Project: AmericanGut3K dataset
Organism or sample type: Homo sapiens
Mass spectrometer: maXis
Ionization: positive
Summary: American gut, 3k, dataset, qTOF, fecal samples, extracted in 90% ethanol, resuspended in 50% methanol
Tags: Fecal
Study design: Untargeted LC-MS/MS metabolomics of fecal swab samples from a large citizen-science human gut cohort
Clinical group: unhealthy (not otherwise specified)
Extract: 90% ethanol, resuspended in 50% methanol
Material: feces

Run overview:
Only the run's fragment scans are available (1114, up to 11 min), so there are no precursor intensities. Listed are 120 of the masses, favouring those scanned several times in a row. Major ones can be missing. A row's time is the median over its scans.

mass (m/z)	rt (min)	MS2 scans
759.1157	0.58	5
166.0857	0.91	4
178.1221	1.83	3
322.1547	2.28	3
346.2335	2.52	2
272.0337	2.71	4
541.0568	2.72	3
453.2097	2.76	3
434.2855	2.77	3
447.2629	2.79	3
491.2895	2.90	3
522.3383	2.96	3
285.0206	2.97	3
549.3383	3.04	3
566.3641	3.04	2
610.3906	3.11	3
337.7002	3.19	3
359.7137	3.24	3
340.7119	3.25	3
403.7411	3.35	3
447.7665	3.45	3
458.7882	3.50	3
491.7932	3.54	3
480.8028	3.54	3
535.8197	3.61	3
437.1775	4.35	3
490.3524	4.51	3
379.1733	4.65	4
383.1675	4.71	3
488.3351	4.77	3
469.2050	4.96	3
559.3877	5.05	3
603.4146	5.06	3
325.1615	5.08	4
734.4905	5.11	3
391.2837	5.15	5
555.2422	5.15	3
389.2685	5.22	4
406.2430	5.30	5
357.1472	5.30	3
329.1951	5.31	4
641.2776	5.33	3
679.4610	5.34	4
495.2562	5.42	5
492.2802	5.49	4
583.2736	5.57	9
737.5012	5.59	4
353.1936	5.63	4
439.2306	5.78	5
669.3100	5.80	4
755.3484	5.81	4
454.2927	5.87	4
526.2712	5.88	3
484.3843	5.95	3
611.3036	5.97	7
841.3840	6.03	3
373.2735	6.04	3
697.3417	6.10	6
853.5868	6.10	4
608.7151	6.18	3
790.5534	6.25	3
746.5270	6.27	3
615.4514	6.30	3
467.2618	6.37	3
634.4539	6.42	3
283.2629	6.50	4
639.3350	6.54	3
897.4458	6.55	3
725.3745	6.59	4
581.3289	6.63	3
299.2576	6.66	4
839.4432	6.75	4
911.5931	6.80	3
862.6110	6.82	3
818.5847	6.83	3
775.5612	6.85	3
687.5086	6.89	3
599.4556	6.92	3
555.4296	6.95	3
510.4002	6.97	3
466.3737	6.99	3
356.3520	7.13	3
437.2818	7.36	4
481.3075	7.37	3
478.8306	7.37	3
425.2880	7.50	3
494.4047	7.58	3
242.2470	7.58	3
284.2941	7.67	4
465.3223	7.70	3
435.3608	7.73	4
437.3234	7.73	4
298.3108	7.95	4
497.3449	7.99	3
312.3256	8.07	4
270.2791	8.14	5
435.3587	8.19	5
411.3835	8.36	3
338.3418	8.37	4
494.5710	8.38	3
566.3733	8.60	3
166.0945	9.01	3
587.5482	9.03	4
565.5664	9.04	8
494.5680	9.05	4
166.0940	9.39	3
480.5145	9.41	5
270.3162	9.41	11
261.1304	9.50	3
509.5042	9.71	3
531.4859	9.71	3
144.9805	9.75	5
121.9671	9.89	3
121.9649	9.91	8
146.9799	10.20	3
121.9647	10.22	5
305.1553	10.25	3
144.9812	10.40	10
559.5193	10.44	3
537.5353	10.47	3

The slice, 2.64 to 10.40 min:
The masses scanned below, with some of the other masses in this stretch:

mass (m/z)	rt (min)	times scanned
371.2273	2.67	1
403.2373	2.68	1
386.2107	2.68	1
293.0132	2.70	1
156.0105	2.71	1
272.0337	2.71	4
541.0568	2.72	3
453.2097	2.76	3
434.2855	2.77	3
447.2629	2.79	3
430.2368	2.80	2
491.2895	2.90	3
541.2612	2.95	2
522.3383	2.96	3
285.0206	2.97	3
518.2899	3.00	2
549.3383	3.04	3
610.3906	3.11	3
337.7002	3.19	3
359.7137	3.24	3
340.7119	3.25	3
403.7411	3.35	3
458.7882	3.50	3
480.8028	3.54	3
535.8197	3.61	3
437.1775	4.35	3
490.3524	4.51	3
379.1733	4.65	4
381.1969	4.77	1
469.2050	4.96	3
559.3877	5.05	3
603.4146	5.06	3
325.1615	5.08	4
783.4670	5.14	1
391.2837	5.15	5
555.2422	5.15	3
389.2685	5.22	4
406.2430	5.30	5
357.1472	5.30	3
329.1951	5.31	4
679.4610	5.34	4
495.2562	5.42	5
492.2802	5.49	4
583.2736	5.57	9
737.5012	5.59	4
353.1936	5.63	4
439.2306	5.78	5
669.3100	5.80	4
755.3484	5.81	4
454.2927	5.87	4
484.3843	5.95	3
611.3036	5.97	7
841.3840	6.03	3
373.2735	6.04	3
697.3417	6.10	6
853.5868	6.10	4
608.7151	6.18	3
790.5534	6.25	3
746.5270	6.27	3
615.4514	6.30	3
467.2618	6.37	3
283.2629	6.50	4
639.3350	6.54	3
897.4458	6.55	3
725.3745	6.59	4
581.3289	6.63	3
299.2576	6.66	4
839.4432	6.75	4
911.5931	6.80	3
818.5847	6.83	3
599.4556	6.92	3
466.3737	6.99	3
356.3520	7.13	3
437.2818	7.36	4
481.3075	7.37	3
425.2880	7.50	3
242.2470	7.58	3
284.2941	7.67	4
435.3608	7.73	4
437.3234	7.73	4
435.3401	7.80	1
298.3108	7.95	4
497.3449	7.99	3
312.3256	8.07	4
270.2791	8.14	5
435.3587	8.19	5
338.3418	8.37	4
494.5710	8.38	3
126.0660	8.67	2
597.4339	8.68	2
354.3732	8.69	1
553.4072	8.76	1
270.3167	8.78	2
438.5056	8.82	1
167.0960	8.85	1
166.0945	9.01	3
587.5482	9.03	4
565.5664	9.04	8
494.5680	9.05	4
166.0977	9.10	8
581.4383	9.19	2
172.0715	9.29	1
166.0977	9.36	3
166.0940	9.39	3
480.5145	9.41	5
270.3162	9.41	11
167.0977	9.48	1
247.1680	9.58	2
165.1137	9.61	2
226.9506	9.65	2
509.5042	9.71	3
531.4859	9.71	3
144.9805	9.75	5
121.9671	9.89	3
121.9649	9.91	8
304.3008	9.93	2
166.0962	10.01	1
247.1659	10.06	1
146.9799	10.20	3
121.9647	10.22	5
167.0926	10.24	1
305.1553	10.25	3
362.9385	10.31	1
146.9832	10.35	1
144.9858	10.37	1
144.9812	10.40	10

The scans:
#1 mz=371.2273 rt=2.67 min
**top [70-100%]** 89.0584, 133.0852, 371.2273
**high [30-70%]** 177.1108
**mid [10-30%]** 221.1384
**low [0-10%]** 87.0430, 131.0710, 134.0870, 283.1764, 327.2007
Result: Composition C16H35O9+; not identified further. A better scan would help confirm this.

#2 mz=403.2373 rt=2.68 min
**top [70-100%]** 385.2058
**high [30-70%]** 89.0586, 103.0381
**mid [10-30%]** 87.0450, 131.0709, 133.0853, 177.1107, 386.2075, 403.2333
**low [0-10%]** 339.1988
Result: Likely magnesium adduct ion: MgC14H36N4O6Na+.

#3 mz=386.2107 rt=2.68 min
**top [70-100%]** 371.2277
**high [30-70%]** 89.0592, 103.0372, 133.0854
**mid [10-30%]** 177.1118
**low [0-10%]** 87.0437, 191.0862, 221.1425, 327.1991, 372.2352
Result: Fragments with one fitting formula: 89.0592 C4H9O2+, 87.0437 C4H7O2+. Commonly read as 89.0592 (polyethylene glycol unit), though other structures fit.

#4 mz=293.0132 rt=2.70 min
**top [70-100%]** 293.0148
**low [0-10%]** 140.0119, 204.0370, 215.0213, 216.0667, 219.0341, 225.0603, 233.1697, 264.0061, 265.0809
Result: Tentative composition C9H10N4NaO2S2+. This ion alone may not settle the call.

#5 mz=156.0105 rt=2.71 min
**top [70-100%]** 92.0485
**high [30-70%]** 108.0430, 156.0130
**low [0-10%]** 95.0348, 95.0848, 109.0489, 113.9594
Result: [M+H-H2O]+ of C6H7NO3S; best candidate, uncertain: Sulfanilic acid, Nc1ccc(S(=O)(=O)O)cc1. A better scan would help confirm this.
Chance of each structure for C6H7NO3S [M+H-H2O]+:
Sulfanilic acid, Nc1ccc(S(=O)(=O)O)cc1 (62%)
Aniline-2-sulfonic acid, Nc1ccccc1S(=O)(=O)O (3%)
not listed (35%)

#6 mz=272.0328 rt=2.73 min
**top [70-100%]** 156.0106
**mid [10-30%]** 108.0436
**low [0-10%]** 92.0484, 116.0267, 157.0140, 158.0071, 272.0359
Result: Ranked ion formulas (unconfirmed): C9H10N3O5S+ 0.52. If right, neutral C9H9N3O5S, [M+H]+.

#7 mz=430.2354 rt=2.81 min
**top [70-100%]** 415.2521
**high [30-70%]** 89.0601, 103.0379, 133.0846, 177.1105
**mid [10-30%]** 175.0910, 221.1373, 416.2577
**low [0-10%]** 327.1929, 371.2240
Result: Fragments with one fitting formula: 103.0379 C4H7O3+, 89.0601 C4H9O2+. Commonly read as 89.0601 (polyethylene glycol unit), though other structures fit.

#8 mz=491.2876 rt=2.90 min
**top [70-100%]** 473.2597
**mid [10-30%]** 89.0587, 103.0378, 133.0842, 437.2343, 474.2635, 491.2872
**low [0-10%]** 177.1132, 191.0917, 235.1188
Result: Fragments with one fitting formula: 103.0378 C4H7O3+, 89.0587 C4H9O2+. Commonly read as 89.0587 (polyethylene glycol unit), though other structures fit.

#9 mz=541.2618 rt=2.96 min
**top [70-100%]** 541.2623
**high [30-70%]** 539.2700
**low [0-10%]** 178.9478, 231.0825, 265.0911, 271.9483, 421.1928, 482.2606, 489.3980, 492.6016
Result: Tentative composition C22H46KO12+. A better scan would help confirm this.

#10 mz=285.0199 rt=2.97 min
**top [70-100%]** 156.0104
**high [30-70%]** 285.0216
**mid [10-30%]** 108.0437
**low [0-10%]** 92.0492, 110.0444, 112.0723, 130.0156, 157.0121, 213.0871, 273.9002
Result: Likely Sulfachloropyridazine, Nc1ccc(S(=O)(=O)Nc2ccc(Cl)nn2)cc1 (C10H9ClN4O2S, [M+H]+). Class: Benzene and substituted derivatives.
Chance of each structure for C10H9ClN4O2S [M+H]+:
Sulfachloropyridazine, Nc1ccc(S(=O)(=O)Nc2ccc(Cl)nn2)cc1 (88%)
Sulfaclozine, Nc1ccc(S(=O)(=O)Nc2cncc(Cl)n2)cc1 (4%)
not listed (8%)

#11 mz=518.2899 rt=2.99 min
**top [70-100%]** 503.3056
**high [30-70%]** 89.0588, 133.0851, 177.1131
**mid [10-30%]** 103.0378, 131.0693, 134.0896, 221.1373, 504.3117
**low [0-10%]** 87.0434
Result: Fragments with one fitting formula: 103.0378 C4H7O3+, 89.0588 C4H9O2+, 87.0434 C4H7O2+. Commonly read as 89.0588 (polyethylene glycol unit), though other structures fit.

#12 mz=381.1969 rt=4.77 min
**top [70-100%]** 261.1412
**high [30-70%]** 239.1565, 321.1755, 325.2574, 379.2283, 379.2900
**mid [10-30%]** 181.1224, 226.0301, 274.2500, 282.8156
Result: Neutral losses: C2H4O2 to 321.1755.

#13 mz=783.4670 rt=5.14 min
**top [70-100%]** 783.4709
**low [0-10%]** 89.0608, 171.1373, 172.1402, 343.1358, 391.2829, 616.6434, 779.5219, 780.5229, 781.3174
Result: Tentative composition C36H72NaO16+. A better scan would help confirm this.

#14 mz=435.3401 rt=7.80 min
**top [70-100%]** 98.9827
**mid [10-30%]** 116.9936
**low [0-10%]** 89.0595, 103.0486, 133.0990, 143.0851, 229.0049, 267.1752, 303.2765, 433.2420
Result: Fragments with one fitting formula: 143.0851 C11H11+, 89.0595 C4H9O2+.

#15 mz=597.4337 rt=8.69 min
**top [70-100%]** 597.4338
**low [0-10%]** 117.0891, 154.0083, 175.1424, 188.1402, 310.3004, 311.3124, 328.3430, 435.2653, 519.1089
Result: Tentative composition C32H62NaO8+. This ion alone may not settle the call.

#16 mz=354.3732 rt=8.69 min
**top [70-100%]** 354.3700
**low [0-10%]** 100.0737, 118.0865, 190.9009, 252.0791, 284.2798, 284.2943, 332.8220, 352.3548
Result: Tentative composition C23H48NO+. A better scan would help confirm this.

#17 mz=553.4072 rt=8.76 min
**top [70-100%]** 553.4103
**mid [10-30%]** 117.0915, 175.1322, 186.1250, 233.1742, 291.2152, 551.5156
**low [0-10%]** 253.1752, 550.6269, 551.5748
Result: Tentative composition C30H58NaO7+. This ion alone may not settle the call.

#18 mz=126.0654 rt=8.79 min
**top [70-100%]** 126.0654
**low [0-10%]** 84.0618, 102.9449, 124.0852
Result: Tentative composition C5H8N3O+. May be an in-source fragment.

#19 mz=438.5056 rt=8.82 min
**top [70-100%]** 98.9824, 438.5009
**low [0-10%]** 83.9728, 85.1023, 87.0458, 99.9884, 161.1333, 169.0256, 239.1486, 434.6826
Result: Likely inorganic or metal-containing ion. A better scan would help confirm this.

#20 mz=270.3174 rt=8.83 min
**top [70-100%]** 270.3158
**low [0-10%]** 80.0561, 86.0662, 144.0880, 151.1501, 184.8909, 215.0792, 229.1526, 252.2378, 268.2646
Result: Tentative composition C18H40N+. A better scan would help confirm this.

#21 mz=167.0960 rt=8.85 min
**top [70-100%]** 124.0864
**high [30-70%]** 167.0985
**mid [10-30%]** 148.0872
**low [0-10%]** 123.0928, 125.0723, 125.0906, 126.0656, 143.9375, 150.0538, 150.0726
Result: No confident match or formula.

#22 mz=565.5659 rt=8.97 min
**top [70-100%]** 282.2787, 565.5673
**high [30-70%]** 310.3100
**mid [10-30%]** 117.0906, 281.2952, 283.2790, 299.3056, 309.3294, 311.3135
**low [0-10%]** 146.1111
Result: [M+H]+ of C36H72N2O2; probably N-[2-(hexadecanoylamino)ethyl]octadecanamide, CCCCCCCCCCCCCCCCCC(=O)NCCNC(=O)CCCCCCCCCCCCCCC or a near isomer. A better scan would help confirm this.

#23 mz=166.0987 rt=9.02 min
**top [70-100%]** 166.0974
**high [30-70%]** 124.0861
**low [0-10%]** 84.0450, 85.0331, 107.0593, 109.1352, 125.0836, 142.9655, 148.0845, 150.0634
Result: Ion C8H12N3O+, likely [M+H]+ of C8H11N3O; structure open.
Chance of each structure for C8H11N3O [M+H]+:
N-(2,4-diaminophenyl)acetamide, CC(=O)Nc1ccc(N)cc1N (6%)
CC(=O)Nc1ccc(C)c(N)n1 (in silico) (5%)
CC(=O)Nc1nc(N)ccc1C (in silico) (4%)
CC(=O)Nc1cc(C)cc(N)n1 (in silico) (4%)
not listed (81%)

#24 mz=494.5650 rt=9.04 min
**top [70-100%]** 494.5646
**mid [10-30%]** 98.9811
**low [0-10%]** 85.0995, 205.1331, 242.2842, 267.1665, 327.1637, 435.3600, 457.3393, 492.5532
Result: Tentative composition C34H72N+.

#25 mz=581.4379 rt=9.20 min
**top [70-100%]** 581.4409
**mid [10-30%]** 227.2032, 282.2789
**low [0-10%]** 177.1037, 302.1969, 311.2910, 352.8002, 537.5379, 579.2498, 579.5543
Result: Tentative composition C32H62NaO7+. A better scan would help confirm this.

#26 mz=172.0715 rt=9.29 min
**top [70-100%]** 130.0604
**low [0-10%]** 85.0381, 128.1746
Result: Ion C6H10N3O3+, likely [M+H]+ of C6H9N3O3; structure open. A better scan would help confirm this.

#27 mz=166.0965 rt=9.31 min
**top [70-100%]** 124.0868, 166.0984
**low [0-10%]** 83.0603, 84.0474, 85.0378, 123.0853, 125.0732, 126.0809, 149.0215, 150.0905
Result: Tentative composition C8H12N3O+. A better scan would help confirm this.
Chance of each structure for C8H11N3O [M+H]+:
CC(=O)Nc1cnc(C)nc1C (in silico) (5%)
N-(2,5-dimethylpyrimidin-4-yl)acetamide, CC(=O)Nc1nc(C)ncc1C (in silico) (4%)
N-(4,6-dimethylpyrimidin-2-yl)acetamide, CC(=O)Nc1nc(C)cc(C)n1 (4%)
1-(4,6-dimethyl-1,3,5-triazin-2-yl)propan-2-one, CC(=O)Cc1nc(C)nc(C)n1 (4%)
not listed (83%)

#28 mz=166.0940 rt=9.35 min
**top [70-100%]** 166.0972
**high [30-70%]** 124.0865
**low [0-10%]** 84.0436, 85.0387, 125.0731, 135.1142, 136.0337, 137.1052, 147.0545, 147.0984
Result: Tentative composition C10H13O2+. The selected precursor is its M+1 isotope peak.

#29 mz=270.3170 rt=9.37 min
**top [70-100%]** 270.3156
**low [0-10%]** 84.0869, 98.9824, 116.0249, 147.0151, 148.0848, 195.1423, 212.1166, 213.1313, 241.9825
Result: Tentative composition C18H40N+. A better scan would help confirm this.

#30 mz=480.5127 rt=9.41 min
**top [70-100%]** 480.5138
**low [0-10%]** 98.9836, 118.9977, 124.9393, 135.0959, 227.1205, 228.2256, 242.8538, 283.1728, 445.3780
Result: Tentative composition C32H66NO+. A better scan would help confirm this.

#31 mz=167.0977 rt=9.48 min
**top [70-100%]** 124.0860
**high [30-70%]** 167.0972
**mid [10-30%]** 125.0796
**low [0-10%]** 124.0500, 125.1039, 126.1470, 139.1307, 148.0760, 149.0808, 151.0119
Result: No annotation.

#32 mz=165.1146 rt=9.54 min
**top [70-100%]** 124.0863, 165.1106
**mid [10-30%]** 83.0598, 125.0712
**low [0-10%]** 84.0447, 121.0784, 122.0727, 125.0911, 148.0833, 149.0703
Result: Fragments with one fitting formula: 124.0863 C6H10N3+, 83.0598 C4H7N2+.

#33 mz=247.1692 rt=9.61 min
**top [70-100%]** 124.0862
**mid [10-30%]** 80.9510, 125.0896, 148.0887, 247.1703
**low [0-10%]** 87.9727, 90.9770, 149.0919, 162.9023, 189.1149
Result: Tentative composition C16H23O2+. A better scan would help confirm this. Some main peaks are unassigned, so the spectrum may be mixed.

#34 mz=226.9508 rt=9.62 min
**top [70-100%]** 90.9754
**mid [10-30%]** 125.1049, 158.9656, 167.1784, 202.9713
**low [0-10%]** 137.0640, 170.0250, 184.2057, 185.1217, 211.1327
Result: Likely salt cluster ion. A better scan would help confirm this.

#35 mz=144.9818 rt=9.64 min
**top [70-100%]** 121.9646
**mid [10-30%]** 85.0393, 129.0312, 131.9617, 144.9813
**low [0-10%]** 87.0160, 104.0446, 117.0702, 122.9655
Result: Likely inorganic or metal-containing ion.

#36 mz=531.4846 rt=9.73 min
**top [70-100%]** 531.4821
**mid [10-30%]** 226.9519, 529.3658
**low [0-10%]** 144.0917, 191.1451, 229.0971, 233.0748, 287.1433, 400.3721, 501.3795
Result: Tentative composition C32H64N2NaO2+. This ion alone may not settle the call.

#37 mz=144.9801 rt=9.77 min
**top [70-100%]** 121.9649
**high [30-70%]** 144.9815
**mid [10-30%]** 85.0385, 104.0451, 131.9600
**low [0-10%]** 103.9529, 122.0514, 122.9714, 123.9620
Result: Likely inorganic or metal-containing ion. A better scan would help confirm this.

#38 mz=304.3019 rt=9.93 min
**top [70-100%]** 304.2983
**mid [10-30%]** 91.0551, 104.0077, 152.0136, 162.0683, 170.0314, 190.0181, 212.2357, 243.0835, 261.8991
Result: Tentative composition C21H38N+. A better scan would help confirm this.

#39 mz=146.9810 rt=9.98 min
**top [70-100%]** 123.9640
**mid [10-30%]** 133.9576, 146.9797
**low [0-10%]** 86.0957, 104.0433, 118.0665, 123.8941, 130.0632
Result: Likely inorganic or metal-containing ion.

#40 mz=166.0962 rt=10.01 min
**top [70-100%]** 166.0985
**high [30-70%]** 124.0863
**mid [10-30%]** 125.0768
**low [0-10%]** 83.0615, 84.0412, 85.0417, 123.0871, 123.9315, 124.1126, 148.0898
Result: Neutral losses: C2H2O to 124.0863. Fragments with one fitting formula: 124.0863 C6H10N3+.

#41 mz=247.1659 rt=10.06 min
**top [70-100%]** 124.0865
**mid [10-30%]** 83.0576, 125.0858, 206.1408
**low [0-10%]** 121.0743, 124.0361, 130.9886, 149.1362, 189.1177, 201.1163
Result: Tentative composition C11H23N2O4+. A better scan would help confirm this. Some main peaks are unassigned, so the spectrum may be mixed.

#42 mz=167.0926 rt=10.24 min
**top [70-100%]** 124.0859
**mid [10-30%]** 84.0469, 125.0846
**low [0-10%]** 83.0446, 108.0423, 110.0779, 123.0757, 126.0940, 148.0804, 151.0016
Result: Tentative composition C7H11N4O+. A better scan would help confirm this.

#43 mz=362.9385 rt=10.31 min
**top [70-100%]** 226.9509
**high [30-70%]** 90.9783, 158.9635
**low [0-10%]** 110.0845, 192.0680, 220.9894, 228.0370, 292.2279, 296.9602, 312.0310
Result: Likely inorganic or metal-containing ion.

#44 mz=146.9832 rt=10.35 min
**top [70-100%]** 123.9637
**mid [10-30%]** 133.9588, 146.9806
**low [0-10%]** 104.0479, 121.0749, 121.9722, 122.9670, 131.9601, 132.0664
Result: Likely inorganic or metal-containing ion.

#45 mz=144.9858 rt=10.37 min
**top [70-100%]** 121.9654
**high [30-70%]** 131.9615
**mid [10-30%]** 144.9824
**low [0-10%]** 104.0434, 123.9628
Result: Tentative composition C5H2N2NaS+. Some main peaks are unassigned, so the spectrum may be mixed.

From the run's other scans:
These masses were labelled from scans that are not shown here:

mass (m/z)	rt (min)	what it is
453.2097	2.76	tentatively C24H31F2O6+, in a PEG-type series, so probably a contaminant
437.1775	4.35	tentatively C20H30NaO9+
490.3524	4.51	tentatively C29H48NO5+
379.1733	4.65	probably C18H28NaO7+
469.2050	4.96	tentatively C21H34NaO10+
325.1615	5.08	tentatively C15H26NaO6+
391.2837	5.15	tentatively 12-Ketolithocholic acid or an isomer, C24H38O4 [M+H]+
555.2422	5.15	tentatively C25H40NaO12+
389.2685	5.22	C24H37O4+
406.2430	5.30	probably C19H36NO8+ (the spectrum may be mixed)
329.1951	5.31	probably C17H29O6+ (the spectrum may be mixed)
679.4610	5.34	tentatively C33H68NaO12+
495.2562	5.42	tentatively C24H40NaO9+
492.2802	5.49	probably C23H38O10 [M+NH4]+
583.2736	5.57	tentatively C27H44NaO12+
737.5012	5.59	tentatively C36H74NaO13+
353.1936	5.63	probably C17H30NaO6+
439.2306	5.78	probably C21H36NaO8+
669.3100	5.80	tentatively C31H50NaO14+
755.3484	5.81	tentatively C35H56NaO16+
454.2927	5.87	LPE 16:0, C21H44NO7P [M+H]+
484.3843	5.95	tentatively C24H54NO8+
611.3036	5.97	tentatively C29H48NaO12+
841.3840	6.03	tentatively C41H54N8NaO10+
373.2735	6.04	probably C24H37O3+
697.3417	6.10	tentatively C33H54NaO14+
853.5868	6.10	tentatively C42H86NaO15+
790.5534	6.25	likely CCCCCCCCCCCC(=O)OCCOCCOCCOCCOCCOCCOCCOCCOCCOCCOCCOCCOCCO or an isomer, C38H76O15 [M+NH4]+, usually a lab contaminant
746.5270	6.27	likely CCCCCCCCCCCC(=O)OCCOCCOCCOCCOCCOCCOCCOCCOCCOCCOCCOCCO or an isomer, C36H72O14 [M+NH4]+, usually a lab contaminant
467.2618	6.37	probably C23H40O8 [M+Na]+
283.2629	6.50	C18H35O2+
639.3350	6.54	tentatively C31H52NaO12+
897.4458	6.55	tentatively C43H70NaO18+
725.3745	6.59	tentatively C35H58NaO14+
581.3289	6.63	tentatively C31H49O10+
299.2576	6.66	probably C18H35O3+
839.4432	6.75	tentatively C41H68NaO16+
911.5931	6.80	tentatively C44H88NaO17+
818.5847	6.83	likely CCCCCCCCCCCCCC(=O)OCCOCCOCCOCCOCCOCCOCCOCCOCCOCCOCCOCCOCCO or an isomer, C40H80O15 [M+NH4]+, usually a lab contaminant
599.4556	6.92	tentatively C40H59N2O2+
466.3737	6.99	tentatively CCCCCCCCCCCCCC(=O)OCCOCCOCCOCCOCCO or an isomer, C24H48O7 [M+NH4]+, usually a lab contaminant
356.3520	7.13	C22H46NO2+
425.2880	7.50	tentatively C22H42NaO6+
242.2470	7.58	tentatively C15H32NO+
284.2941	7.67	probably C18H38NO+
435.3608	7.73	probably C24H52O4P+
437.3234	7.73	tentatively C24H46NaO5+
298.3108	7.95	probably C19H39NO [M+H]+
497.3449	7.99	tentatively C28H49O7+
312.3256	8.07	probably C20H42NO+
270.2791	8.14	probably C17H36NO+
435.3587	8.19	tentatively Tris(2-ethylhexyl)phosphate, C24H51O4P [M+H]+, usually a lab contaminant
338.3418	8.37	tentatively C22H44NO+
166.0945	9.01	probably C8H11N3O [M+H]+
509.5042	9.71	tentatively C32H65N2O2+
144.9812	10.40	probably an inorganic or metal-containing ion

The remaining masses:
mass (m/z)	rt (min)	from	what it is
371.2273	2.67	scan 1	probably C16H35O9+
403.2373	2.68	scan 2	probably a magnesium adduct ion, in a PEG-type series, so probably a contaminant
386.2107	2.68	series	likely a PEG-type polymer or detergent, in a series with steps of C2H4O
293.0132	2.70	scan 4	tentatively C9H10N4NaO2S2+
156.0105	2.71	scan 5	tentatively Sulfanilic acid, C6H7NO3S [M+H-H2O]+, usually a lab contaminant
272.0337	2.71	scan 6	unassigned
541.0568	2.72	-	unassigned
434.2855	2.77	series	likely a PEG-type polymer or detergent, in a series with steps of C2H4O
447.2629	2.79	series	likely a PEG-type polymer or detergent, in a series with steps of C2H4O
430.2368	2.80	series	likely a PEG-type polymer or detergent, in a series with steps of C2H4O
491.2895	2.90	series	likely a PEG-type polymer or detergent, in a series with steps of C2H4O
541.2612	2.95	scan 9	tentatively C22H46KO12+, in a PEG-type series, so probably a contaminant
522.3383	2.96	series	likely a PEG-type polymer or detergent, in a series with steps of C2H4O
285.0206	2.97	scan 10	likely Sulfachloropyridazine, C10H9ClN4O2S [M+H]+, often an added standard
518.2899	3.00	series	likely a PEG-type polymer or detergent, in a series with steps of C2H4O
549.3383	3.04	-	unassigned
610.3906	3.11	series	likely a PEG-type polymer or detergent, in a series with steps of C2H4O
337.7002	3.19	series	likely a PEG-type polymer or detergent, in a series with steps of C2H4O
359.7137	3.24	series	likely a PEG-type polymer or detergent, in a series with steps of C2H4O
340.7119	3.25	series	likely a PEG-type polymer or detergent, in a series with steps of C2H4O
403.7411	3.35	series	likely a PEG-type polymer or detergent, in a series with steps of C2H4O
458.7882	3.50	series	likely a PEG-type polymer or detergent, in a series with steps of C2H4O
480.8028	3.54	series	likely a PEG-type polymer or detergent, in a series with steps of C2H4O
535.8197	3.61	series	likely a PEG-type polymer or detergent, in a series with steps of C2H4O
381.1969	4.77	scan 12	unassigned
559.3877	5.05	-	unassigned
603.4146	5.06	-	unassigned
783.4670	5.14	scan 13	tentatively C36H72NaO16+
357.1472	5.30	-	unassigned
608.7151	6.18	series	likely a PEG-type polymer or detergent, in a series with steps of C2H4O
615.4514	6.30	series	likely a PEG-type polymer or detergent, in a series with steps of C2H4O
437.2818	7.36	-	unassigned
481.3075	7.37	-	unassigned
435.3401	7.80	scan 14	unassigned
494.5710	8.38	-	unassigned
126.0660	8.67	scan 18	tentatively C5H8N3O+
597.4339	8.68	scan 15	tentatively C32H62NaO8+
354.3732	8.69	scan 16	tentatively C23H48NO+
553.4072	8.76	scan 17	tentatively C30H58NaO7+
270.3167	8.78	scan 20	tentatively C18H40N+
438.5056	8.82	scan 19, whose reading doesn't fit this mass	unassigned
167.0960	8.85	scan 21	unassigned
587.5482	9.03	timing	probably [M+Na]+ of the molecule that gives 565.5664 (likely N-[2-(hexadecanoylamino)ethyl]octadecanamide or an isomer), usually a lab contaminant
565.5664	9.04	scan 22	likely N-[2-(hexadecanoylamino)ethyl]octadecanamide or an isomer, C36H72N2O2 [M+H]+, usually a lab contaminant
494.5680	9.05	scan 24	tentatively C34H72N+
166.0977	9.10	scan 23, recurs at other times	probably C8H11N3O [M+H]+ (perhaps background, or a peak's tail)
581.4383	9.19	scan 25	tentatively C32H62NaO7+
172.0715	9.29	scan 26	probably C6H9N3O3 [M+H]+
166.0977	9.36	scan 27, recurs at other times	tentatively C8H12N3O+ (perhaps background, or a peak's tail)
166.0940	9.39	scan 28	perhaps an isotope peak of C10H13O2+
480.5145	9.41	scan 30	tentatively C32H66NO+
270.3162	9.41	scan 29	tentatively C18H40N+
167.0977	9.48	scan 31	unassigned
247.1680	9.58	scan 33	tentatively C16H23O2+ (the spectrum may be mixed)
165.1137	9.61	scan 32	unassigned
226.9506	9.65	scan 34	probably a salt cluster ion
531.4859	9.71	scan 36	tentatively C32H64N2NaO2+
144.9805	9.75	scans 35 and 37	probably an inorganic or metal-containing ion
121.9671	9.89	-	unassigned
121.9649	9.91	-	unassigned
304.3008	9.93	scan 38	tentatively C21H38N+
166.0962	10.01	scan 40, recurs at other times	unassigned (perhaps background, or a peak's tail)
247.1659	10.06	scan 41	tentatively C11H23N2O4+ (the spectrum may be mixed)
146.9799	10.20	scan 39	probably an inorganic or metal-containing ion
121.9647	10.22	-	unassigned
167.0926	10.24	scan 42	tentatively C7H11N4O+
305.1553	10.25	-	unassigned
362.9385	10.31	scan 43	probably an inorganic or metal-containing ion
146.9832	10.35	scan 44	probably an inorganic or metal-containing ion
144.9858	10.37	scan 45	tentatively C5H2N2NaS+ (the spectrum may be mixed)

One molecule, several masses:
- At 9.04 min, 2 masses probably come from one molecule, likely N-[2-(hexadecanoylamino)ethyl]octadecanamide or an isomer (C36H72N2O2), usually a lab contaminant: 565.5664 [M+H]+ and 587.5482 [M+Na]+.